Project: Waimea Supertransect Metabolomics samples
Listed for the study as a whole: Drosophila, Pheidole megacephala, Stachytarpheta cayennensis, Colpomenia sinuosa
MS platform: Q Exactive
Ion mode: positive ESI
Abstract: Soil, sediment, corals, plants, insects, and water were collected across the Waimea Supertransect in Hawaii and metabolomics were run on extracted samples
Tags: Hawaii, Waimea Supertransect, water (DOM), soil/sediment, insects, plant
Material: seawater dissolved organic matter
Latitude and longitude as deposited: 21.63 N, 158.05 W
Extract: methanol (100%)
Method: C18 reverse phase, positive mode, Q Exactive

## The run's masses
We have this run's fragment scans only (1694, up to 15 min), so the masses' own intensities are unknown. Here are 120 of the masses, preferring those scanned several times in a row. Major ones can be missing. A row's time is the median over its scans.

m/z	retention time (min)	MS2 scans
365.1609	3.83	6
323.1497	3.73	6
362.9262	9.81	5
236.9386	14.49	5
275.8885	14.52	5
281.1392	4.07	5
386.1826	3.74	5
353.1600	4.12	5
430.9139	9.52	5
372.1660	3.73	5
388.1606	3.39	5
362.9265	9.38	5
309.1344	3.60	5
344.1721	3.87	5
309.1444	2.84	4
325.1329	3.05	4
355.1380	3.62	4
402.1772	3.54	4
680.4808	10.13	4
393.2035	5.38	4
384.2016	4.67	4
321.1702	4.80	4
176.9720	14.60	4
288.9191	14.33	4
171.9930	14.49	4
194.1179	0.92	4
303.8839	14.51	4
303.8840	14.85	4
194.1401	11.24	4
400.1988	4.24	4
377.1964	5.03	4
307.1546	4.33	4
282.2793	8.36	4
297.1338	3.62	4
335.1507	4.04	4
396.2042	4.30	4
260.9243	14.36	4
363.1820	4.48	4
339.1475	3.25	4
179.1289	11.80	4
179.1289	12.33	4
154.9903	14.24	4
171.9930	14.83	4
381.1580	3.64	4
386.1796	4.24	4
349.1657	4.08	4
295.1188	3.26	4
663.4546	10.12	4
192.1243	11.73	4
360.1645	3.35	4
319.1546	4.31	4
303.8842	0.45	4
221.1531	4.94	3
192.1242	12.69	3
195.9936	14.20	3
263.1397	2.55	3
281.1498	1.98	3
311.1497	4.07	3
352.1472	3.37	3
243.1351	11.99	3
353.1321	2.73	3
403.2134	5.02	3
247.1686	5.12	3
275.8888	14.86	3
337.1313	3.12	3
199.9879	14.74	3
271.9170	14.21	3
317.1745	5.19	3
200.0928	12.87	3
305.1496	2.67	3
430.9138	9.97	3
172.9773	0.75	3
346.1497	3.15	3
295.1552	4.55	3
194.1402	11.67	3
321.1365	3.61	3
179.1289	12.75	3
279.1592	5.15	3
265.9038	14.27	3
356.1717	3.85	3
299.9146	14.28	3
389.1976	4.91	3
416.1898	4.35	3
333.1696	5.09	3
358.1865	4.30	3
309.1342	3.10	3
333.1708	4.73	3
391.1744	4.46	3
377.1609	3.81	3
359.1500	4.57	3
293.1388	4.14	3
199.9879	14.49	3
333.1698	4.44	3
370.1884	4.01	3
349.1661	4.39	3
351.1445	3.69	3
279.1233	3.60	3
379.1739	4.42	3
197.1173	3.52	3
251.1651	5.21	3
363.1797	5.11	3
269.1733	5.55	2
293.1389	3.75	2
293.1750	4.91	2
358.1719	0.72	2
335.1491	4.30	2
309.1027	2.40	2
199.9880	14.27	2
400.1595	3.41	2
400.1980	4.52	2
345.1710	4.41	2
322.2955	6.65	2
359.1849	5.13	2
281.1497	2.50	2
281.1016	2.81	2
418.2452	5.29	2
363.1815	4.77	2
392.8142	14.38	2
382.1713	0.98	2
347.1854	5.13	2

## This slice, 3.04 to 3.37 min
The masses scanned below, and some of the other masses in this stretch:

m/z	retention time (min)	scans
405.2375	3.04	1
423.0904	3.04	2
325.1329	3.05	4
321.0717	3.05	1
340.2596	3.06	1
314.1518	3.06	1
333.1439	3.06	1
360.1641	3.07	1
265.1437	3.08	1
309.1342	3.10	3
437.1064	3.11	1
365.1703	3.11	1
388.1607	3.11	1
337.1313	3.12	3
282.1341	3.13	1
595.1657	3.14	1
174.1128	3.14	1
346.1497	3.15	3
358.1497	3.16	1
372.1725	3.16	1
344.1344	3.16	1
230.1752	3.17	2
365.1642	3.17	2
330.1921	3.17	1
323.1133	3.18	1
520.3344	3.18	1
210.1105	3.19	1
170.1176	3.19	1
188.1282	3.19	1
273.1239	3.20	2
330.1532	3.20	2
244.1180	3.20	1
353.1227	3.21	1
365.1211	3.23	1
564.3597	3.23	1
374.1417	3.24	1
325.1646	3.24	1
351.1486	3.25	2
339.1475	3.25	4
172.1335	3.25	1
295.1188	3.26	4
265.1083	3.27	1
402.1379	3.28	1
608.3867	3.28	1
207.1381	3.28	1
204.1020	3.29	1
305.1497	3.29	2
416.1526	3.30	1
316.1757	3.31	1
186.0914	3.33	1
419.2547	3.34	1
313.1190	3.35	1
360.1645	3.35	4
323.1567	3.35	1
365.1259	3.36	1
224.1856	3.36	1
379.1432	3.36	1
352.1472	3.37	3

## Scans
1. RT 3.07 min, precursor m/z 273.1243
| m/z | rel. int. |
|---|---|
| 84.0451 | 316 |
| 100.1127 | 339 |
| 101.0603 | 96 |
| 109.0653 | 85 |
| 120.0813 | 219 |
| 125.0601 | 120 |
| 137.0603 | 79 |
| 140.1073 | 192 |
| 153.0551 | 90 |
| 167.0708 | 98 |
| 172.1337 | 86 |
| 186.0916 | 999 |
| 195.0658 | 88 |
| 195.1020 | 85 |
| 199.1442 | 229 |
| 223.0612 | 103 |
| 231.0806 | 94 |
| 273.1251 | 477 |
Small ions: 120.0813 C8H10N+, 109.0653 C7H9O+, 101.0603 C5H9O2+, 84.0451 C4H6NO+. Commonly read as 120.0813 (phenylalanine immonium), 84.0451 (glutamate or glutamine fragment), though other structures fit. Ranked ion formulas (unconfirmed): C15H17N2O3+, score 0.18.

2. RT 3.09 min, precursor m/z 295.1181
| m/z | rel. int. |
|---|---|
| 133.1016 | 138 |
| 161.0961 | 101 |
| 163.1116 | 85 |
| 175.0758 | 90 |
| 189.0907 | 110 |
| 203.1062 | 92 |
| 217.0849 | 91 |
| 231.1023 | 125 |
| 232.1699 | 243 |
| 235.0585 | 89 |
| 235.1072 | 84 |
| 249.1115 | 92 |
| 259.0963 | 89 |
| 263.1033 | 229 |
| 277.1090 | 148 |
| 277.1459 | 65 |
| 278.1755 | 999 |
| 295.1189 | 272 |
Ion formula probably C15H19O6+. Some main peaks are unassigned, so the spectrum may be mixed.

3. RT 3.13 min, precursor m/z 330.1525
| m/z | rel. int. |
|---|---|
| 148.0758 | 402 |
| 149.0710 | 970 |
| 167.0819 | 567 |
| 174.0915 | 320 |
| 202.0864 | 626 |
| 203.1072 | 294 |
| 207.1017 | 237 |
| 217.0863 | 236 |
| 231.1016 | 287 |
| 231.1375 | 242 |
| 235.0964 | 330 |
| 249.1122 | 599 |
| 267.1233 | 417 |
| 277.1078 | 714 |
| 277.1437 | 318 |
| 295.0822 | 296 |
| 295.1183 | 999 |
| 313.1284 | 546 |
Ion formula probably C13H25NNaO7+. Another ion of the same compound would help confirm this.

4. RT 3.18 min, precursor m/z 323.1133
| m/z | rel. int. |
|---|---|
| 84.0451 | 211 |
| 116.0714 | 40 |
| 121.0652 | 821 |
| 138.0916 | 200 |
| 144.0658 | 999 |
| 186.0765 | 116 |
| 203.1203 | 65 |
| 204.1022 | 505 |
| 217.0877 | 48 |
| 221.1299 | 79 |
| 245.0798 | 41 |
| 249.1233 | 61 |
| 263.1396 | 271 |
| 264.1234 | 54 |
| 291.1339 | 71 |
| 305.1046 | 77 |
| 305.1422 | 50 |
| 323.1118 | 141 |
Ion formula probably C16H19O7+. This scan alone may not settle the call. Some main peaks are unassigned, so the spectrum may be mixed.

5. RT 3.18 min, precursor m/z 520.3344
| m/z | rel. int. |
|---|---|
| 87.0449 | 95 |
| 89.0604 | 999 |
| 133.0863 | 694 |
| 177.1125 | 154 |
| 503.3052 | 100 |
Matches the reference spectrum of undecaethylene glycol. Formula C22H46O12, ion [M+NH4]+, structure OCCOCCOCCOCCOCCOCCOCCOCCOCCOCCOCCO. Compound class: Organic oxygen compounds / Organooxygen compounds.
Peak assignments: 177.1125 C8H17O4+ from *CCOCCOCCOCCO | 133.0863 C6H13O3+ from *CCOCCOCCO | 89.0604 C4H9O2+ from *CCOCCO | 87.0449 C4H7O2+

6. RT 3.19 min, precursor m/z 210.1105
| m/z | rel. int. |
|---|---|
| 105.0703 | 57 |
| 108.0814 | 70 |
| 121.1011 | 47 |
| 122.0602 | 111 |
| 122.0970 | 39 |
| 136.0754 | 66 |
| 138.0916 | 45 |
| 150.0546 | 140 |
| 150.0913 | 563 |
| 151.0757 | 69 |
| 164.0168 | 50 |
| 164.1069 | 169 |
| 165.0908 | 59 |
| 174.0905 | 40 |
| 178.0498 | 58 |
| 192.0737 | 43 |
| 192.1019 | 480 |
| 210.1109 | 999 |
C9H17NNaO3+; most likely C9H17NO3 as [M+Na]+. No structure assigned. Likely class: Fatty Acyls. Another ion of the same compound would help confirm this.
Peak assignments: 210.1109 C9H17NNaO3+ (precursor) | 151.0757 C9H11O2+ | 150.0913 C9H12NO+ | 138.0916 C8H12NO+ | 136.0754 C8H10NO+ | 122.0970 C8H12N+ | 122.0602 C7H8NO+ | 121.1011 C9H13+ | 108.0814 C7H10N+ | 105.0703 C8H9+

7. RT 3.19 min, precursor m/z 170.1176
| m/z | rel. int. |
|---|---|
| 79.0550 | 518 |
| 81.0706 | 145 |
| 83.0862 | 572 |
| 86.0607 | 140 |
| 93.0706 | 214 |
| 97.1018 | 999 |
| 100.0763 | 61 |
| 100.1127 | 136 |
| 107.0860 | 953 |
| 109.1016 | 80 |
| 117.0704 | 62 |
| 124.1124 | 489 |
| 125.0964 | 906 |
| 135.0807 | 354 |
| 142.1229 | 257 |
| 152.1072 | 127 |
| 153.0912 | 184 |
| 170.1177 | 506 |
The ion is C9H16NO2+.
Peak assignments: 170.1177 C9H16NO2+ (precursor) | 153.0912 C9H13O2+ loss of NH3 | 152.1072 C9H14NO+ loss of H2O | 142.1229 C8H16NO+ loss of CO | 135.0807 C9H11O+ loss of H2O + NH3 | 125.0964 C8H13O+ loss of CH3NO | 124.1124 C8H14N+ loss of CH2O2 | 117.0704 C9H9+ loss of 2 H2O + NH3 | 109.1016 C8H13+ loss of CH3NO2 | 107.0860 C8H11+ loss of CH5NO2 | 100.1127 C6H14N+ loss of C3H2O2 | 100.0763 C5H10NO+ loss of C4H6O | 97.1018 C7H13+ loss of C2H3NO2 | 93.0706 C7H9+ loss of C2H7NO2 | 86.0607 C4H8NO+ loss of C5H8O | 83.0862 C6H11+ loss of C3H5NO2 | 81.0706 C6H9+ loss of C3H7NO2 | 79.0550 C6H7+ loss of C3H9NO2

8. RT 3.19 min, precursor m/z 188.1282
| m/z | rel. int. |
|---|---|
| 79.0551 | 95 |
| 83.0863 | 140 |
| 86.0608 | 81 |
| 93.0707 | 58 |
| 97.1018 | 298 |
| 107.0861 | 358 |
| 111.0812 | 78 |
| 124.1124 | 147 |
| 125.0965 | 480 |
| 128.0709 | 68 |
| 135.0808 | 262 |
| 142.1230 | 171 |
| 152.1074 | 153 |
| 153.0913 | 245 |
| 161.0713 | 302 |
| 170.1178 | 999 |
Appears at about the same time as scan 6, and the two masses fit one molecule, C9H17NO3, as [M+Na]+ there and [M+H]+ here. [M+H]+ of C9H17NO3; best candidate, uncertain: 9-amino-9-oxononanoic acid, NC(=O)CCCCCCCC(=O)O. Likely class: Fatty Acyls.
Structure candidates for C9H17NO3 [M+H]+, most likely first: 52% 9-amino-9-oxononanoic acid, NC(=O)CCCCCCCC(=O)O | 7% 8-amino-7-oxononanoic acid, CC(N)C(=O)CCCCCC(=O)O | 5% 8-amino-2-methyl-8-oxooctanoic acid, CC(CCCCCC(N)=O)C(=O)O | 36% none of these
Peak assignments: 170.1178 C9H16NO2+ loss of H2O | 153.0913 C9H13O2+ loss of H2O + NH3 | 152.1074 C9H14NO+ loss of 2 H2O | 142.1230 C8H16NO+ loss of CH2O2 | 135.0808 C9H11O+ loss of 2 H2O + NH3 | 128.0709 C6H10NO2+ loss of C3H8O | 125.0965 C8H13O+ loss of CH5NO2 | 124.1124 C8H14N+ loss of CH2O2 + H2O | 111.0812 C7H11O+ loss of C2H7NO2 | 107.0861 C8H11+ | 97.1018 C7H13+ loss of C2H5NO3 | 93.0707 C7H9+ | 86.0608 C4H8NO+ loss of C5H10O2 | 83.0863 C6H11+ loss of C3H7NO3 | 79.0551 C6H7+

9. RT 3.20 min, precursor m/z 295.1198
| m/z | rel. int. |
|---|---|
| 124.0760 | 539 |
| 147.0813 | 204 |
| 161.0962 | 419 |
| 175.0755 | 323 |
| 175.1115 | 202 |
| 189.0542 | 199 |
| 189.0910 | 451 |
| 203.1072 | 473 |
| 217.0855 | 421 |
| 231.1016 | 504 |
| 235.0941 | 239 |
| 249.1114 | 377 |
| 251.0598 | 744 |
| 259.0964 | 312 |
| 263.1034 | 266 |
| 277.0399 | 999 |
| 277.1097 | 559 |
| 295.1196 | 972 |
Reads as calcium adduct ion (CaC12H24O4Na+).

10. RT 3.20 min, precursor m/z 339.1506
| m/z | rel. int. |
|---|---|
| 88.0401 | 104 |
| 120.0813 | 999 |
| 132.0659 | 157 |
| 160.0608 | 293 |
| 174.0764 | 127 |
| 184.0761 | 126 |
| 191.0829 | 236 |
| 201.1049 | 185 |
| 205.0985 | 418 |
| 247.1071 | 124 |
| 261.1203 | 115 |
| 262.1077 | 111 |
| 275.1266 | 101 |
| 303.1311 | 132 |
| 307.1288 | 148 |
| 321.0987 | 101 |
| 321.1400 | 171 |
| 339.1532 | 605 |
Precursor loses H2O to 321.1400, 2 H2O to 303.1311. Small ions: 132.0659 C5H10NO3+, 120.0813 C8H10N+, 88.0401 C3H6NO2+. Commonly read as 120.0813 (phenylalanine immonium), though other structures fit.

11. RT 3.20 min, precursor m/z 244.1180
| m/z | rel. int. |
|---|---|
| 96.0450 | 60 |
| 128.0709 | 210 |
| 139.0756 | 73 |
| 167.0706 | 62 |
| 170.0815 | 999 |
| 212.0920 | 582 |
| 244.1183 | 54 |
The ion is C11H18NO5+.
Peak assignments: 244.1183 C11H18NO5+ (precursor) | 212.0920 C10H14NO4+ loss of CH4O | 170.0815 C8H12NO3+ loss of C3H6O2 | 167.0706 C9H11O3+ loss of C2H7NO2 | 139.0756 C8H11O2+ loss of C3H7NO3 | 128.0709 C6H10NO2+ loss of C5H8O3 | 96.0450 C5H6NO+ loss of C6H12O4

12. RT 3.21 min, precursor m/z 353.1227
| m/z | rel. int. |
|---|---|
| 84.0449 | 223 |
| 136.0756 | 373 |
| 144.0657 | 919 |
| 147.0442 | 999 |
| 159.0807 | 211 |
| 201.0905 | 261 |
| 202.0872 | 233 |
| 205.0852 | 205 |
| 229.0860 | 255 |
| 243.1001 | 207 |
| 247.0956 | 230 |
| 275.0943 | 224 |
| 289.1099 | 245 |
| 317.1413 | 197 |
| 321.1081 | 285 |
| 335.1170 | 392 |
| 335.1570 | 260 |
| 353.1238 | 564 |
Ion formula probably C17H21O8+. This scan alone may not settle the call.

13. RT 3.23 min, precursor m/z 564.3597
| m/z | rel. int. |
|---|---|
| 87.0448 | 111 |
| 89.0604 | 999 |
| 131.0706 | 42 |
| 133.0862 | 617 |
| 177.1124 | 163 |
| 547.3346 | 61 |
[M+NH4]+ of dodecaethylene glycol (C24H50O13); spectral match. O(CCOCCOCCOCCOCCO)CCOCCOCCOCCOCCOCCOCCO. Compound class: Organic oxygen compounds / Organooxygen compounds.
Peak assignments: 547.3346 C24H51O13+ loss of NH3 | 177.1124 C8H17O4+ from *CCOCCOCCOCCO | 133.0862 C6H13O3+ from *CCOCCOCCO | 131.0706 C6H11O3+ | 89.0604 C4H9O2+ from *CCOCCO | 87.0448 C4H7O2+

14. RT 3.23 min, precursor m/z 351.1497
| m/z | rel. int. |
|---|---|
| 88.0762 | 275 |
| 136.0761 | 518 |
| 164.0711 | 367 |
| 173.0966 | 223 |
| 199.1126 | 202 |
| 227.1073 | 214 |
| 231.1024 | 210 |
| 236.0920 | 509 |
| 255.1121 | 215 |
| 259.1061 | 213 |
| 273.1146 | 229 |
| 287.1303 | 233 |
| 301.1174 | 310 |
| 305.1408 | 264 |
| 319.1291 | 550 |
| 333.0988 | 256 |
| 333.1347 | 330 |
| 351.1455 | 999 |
Reads as calcium adduct ion (CaC18H26NO2Na+).

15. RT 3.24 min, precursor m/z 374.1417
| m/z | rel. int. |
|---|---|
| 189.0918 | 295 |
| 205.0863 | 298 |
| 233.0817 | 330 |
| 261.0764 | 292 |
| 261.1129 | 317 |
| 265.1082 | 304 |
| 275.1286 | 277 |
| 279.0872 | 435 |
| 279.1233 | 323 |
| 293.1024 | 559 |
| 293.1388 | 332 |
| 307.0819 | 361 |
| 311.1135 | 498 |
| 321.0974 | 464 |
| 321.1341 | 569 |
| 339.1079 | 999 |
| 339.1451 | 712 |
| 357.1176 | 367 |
Ion formula probably C14H25NNaO9+. Another ion of the same compound would help confirm this.
Peak assignments: 357.1176 C14H22NaO9+ loss of NH3 | 279.0872 C14H15O6+ | 233.0817 C13H13O4+ | 205.0863 C12H13O3+ | 189.0918 C12H13O2+

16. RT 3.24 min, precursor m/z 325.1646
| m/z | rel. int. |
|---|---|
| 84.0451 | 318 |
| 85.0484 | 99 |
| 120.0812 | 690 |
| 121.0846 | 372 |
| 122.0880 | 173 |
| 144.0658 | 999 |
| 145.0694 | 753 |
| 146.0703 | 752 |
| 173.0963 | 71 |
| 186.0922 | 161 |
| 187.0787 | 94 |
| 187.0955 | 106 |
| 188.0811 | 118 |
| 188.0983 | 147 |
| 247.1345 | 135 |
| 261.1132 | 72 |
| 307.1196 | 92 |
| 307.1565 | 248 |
Small ions: 144.0658 C6H10NO3+, 120.0812 C8H10N+, 84.0451 C4H6NO+. Commonly read as 120.0812 (phenylalanine immonium), 84.0451 (glutamate or glutamine fragment), though other structures fit.

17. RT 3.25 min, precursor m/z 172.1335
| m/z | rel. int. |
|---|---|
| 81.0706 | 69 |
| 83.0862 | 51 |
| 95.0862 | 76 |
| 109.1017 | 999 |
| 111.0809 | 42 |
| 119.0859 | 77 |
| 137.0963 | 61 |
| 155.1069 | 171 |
C9H18NO2+; most likely C9H14O2 as [M+NH4]+. No structure assigned.
Peak assignments: 155.1069 C9H15O2+ loss of NH3 | 137.0963 C9H13O+ loss of H2O + NH3 | 119.0859 C9H11+ loss of 2 H2O + NH3 | 111.0809 C7H11O+ loss of C2H7NO | 109.1017 C8H13+ loss of CH5NO2 | 95.0862 C7H11+ loss of C2H7NO2 | 83.0862 C6H11+ loss of C3H7NO2 | 81.0706 C6H9+ loss of C3H9NO2

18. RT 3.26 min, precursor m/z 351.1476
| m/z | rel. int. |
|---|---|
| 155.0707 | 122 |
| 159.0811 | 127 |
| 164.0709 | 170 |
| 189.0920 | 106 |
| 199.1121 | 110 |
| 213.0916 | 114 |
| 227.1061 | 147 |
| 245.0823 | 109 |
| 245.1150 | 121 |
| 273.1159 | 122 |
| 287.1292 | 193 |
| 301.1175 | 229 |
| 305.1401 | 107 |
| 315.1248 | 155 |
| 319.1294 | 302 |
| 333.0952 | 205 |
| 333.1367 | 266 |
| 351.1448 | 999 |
No annotation.

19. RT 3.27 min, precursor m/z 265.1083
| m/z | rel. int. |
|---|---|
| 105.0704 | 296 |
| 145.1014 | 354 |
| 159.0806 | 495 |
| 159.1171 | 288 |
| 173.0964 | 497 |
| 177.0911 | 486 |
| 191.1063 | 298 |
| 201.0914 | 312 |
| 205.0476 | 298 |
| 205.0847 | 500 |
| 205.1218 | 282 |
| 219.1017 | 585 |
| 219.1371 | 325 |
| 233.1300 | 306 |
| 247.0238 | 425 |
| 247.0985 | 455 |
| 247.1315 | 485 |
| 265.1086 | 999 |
The ion is C14H17O5+.
Peak assignments: 265.1086 C14H17O5+ (precursor) | 247.0985 C14H15O4+ loss of H2O | 219.1017 C13H15O3+ loss of CH2O2 | 201.0914 C13H13O2+ loss of CH2O2 + H2O | 177.0911 C11H13O2+ loss of C3H4O3 | 173.0964 C12H13O+ loss of C2H4O4 | 159.1171 C12H15+ loss of C2H2O5 | 159.0806 C11H11O+ loss of C3H6O4 | 145.1014 C11H13+ loss of C3H4O5 | 105.0704 C8H9+ loss of C6H8O5

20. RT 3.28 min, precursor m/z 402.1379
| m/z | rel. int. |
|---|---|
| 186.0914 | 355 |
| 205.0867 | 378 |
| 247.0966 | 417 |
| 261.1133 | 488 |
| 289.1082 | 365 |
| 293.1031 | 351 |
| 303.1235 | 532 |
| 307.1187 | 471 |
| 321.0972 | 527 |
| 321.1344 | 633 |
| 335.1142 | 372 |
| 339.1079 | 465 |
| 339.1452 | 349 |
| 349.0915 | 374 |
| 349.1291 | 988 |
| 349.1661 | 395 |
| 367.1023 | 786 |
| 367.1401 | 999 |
The ion is C17H24NO10+.
Peak assignments: 367.1023 C17H19O9+ loss of H2O + NH3 | 349.0915 C17H17O8+ loss of 2 H2O + NH3 | 339.1079 C16H19O8+ loss of CH5NO2 | 321.0972 C16H17O7+ | 307.1187 C16H19O6+ loss of CH5NO4 | 293.1031 C15H17O6+ loss of C2H7NO4 | 289.1082 C16H17O5+ | 261.1133 C15H17O4+ loss of C2H7NO6 | 247.0966 C14H15O4+ loss of C3H9NO6 | 205.0867 C12H13O3+ loss of C5H11NO7 | 186.0914 C12H12NO+

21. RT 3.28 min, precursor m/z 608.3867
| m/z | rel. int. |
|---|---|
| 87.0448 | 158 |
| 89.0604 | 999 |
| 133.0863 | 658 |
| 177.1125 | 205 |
HO-PEG13-OH, OCCOCCOCCOCCOCCOCCOCCOCCOCCOCCOCCOCCOCCO; C26H54O14, [M+NH4]+. No standard was run. Likely class: Organooxygen compounds.
Structure candidates for C26H54O14 [M+NH4]+, most likely first: 97% HO-PEG13-OH, OCCOCCOCCOCCOCCOCCOCCOCCOCCOCCOCCOCCOCCO | 3% none of these
Peak assignments: 177.1125 C8H17O4+ from *CCOCCOCCOCCO | 133.0863 C6H13O3+ from *CCOCCOCCO | 89.0604 C4H9O2+ from *CCOCCO | 87.0448 C4H7O2+

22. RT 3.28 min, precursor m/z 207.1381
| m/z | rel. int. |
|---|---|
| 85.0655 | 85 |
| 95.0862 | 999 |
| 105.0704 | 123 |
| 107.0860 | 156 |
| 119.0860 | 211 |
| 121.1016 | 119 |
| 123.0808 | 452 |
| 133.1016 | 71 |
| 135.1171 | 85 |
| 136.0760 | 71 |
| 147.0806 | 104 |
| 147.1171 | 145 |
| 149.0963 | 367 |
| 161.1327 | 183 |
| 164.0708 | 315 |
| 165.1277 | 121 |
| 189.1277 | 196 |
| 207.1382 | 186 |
The ion is C13H19O2+.
Structure candidates for C13H18O2 [M+H]+, most likely first: 8% 4-Oxo-b-ionone, CC(=O)C=CC1=C(C)C(=O)CCC1(C)C | 5% 3,5,5-trimethyl-4-[(E)-3-oxobut-1-enyl]cyclohex-2-en-1-one, CC(=O)C=CC1C(C)=CC(=O)CC1(C)C | 87% none of these
Peak assignments: 207.1382 C13H19O2+ (precursor) | 189.1277 C13H17O+ loss of H2O | 165.1277 C11H17O+ loss of C2H2O | 161.1327 C12H17+ loss of CH2O2 | 149.0963 C10H13O+ loss of C3H6O | 147.1171 C11H15+ loss of C2H4O2 | 147.0806 C10H11O+ loss of C3H8O | 135.1171 C10H15+ loss of C3H4O2 | 133.1016 C10H13+ loss of C3H6O2 | 123.0808 C8H11O+ loss of C5H8O | 121.1016 C9H13+ loss of C4H6O2 | 119.0860 C9H11+ loss of C4H8O2 | 107.0860 C8H11+ loss of C5H8O2 | 105.0704 C8H9+ loss of C5H10O2 | 95.0862 C7H11+ loss of C6H8O2 | 85.0655 C5H9O+ loss of C8H10O

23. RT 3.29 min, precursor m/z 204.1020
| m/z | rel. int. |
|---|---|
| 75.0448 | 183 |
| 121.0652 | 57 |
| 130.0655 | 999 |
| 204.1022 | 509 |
The ion is C12H14NO2+.
Peak assignments: 204.1022 C12H14NO2+ (precursor) | 130.0655 C9H8N+ loss of C3H6O2 | 121.0652 C8H9O+ loss of C4H5NO | 75.0448 C3H7O2+ loss of C9H7N

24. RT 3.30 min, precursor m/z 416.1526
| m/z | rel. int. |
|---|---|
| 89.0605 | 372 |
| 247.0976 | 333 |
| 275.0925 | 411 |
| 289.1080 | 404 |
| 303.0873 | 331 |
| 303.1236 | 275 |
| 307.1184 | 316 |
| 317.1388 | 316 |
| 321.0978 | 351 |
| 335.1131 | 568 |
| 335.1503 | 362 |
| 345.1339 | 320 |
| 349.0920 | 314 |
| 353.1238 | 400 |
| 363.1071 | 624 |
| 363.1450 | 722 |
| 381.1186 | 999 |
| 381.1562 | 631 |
Small ions: 89.0605 C4H9O2+. Commonly read as 89.0605 (polyethylene glycol unit), though other structures fit.

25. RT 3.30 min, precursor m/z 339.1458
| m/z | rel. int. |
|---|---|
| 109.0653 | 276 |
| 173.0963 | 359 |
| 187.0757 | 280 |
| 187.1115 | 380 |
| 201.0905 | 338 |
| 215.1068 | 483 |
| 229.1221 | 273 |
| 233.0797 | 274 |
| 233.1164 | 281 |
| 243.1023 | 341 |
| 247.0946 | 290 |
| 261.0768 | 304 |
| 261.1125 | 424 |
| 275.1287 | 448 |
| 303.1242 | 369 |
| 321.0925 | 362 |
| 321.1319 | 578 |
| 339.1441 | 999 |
C17H23O7+; most likely C17H22O7 as [M+H]+. No structure assigned.
Peak assignments: 339.1441 C17H23O7+ (precursor) | 303.1242 C17H19O5+ loss of 2 H2O | 275.1287 C16H19O4+ loss of CH2O2 + H2O | 261.1125 C15H17O4+ loss of C2H6O3 | 261.0768 C14H13O5+ | 243.1023 C15H15O3+ | 229.1221 C15H17O2+ loss of C2H6O5 | 215.1068 C14H15O2+ loss of C3H8O5 | 187.0757 C12H11O2+ loss of C5H12O5 | 173.0963 C12H13O+ loss of C5H10O6 | 109.0653 C7H9O+

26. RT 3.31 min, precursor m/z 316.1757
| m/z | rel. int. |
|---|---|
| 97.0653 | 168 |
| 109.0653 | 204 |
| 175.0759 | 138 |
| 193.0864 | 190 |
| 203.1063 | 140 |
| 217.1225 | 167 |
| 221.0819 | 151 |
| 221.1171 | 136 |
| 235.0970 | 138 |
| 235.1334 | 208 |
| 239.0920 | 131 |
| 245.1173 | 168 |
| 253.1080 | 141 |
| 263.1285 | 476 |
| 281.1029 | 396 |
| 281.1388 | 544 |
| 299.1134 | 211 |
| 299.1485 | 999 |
C15H26NO6+; most likely C15H22O6 as [M+NH4]+. No structure assigned.
Peak assignments: 281.1388 C15H21O5+ loss of H2O + NH3 | 263.1285 C15H19O4+ loss of 2 H2O + NH3 | 253.1080 C13H17O5+ | 245.1173 C15H17O3+ | 239.0920 C12H15O5+ | 235.1334 C14H19O3+ | 235.0970 C13H15O4+ | 221.1171 C13H17O3+ | 221.0819 C12H13O4+ | 217.1225 C14H17O2+ | 109.0653 C7H9O+ | 97.0653 C6H9O+

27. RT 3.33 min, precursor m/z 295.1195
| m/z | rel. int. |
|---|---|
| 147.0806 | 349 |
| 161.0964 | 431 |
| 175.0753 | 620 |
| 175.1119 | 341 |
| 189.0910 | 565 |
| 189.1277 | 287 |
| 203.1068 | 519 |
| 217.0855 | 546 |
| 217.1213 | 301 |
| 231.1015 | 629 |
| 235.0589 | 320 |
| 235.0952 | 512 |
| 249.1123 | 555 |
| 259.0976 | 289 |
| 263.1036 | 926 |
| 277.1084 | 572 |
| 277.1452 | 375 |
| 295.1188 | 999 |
Ion formula probably C15H19O6+.
Peak assignments: 295.1188 C15H19O6+ (precursor) | 277.1084 C15H17O5+ loss of H2O | 259.0976 C15H15O4+ loss of 2 H2O | 249.1123 C14H17O4+ loss of CH2O2 | 231.1015 C14H15O3+ loss of CH2O2 + H2O | 203.1068 C13H15O2+ loss of C2H4O4 | 189.1277 C13H17O+ loss of C2H2O5 | 189.0910 C12H13O2+ loss of C3H6O4 | 175.1119 C12H15O+ loss of C3H4O5 | 175.0753 C11H11O2+ loss of C4H8O4 | 161.0964 C11H13O+ loss of C4H6O5 | 147.0806 C10H11O+ loss of C5H8O5

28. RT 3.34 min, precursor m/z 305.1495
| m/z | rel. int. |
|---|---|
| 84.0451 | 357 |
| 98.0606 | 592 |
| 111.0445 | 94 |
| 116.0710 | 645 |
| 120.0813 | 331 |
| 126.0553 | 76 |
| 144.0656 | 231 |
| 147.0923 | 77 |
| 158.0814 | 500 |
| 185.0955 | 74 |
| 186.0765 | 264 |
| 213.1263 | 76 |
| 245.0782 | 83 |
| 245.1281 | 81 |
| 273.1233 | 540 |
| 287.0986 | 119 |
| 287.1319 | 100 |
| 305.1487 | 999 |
Precursor loses CH4O to 273.1233, C2H4O2 to 245.1281. Ranked ion formulas (unconfirmed): C16H21N2O4+, score 0.51. Top candidate: [M+H]+ of C16H20N2O4. If C16H21N2O4+: fragment formulas: 273.1233 C15H17N2O3+, 186.0765 C8H12NO4+, 158.0814 C7H12NO3+, 147.0923 C9H11N2+, 144.0656 C6H10NO3+, 126.0553 C6H8NO2+, 120.0813 C8H10N+, 116.0710 C5H10NO2+, 111.0445 C6H7O2+, 98.0606 C5H8NO+, 84.0451 C4H6NO+.

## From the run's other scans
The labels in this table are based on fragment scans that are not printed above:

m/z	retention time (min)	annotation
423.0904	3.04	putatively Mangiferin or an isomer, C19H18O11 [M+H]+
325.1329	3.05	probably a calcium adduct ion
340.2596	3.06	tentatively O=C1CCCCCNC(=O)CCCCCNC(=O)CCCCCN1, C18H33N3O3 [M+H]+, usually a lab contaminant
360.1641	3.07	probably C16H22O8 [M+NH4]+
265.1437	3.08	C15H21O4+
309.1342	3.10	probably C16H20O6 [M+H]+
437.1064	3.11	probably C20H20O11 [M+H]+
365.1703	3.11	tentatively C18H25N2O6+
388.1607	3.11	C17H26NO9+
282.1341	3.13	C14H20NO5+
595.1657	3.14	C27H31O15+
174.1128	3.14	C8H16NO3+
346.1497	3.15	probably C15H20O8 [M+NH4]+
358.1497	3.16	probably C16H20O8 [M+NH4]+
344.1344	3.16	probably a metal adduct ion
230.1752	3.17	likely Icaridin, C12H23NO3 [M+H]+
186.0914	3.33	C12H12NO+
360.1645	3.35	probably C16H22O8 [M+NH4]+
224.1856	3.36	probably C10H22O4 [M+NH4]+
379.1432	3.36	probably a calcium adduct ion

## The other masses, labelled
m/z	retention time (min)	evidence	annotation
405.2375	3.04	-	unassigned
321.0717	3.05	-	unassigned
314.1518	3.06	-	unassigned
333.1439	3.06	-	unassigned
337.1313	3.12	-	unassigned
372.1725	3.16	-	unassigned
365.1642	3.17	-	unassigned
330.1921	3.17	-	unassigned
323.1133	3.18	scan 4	tentatively C16H19O7+ (the spectrum may be mixed)
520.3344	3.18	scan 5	putatively undecaethylene glycol, C22H46O12 [M+NH4]+, usually a lab contaminant
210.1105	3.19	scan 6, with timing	probably [M+Na]+ of the molecule that gives 188.1282 (tentatively 9-amino-9-oxononanoic acid)
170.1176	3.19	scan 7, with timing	probably [M+H-H2O]+ of the molecule that gives 188.1282 (tentatively 9-amino-9-oxononanoic acid)
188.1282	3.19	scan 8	tentatively 9-amino-9-oxononanoic acid, C9H17NO3 [M+H]+
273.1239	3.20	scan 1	unassigned
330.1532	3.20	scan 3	tentatively C13H25NNaO7+
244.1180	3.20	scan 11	C11H18NO5+
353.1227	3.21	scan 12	tentatively C17H21O8+
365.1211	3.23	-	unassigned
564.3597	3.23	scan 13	putatively dodecaethylene glycol, C24H50O13 [M+NH4]+, usually a lab contaminant
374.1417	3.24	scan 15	tentatively C14H25NNaO9+
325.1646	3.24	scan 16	unassigned
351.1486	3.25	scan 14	probably a calcium adduct ion
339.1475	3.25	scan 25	probably C17H22O7 [M+H]+
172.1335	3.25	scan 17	probably C9H14O2 [M+NH4]+
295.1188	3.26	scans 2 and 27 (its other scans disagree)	tentatively C15H19O6+ (the spectrum may be mixed)
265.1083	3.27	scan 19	C14H17O5+
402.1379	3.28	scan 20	C17H24NO10+
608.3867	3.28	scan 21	HO-PEG13-OH, C26H54O14 [M+NH4]+, usually a lab contaminant
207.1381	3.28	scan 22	C13H19O2+
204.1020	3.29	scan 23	C12H14NO2+
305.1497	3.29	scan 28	unassigned
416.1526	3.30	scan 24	unassigned
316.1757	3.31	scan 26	probably C15H22O6 [M+NH4]+
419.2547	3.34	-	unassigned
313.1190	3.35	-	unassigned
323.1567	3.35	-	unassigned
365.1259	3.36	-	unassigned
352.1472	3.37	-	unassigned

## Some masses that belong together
- At 3.19 min, 3 masses probably come from one molecule, tentatively 9-amino-9-oxononanoic acid (C9H17NO3): 188.1282 [M+H]+, 210.1105 [M+Na]+ and 170.1176 [M+H-H2O]+.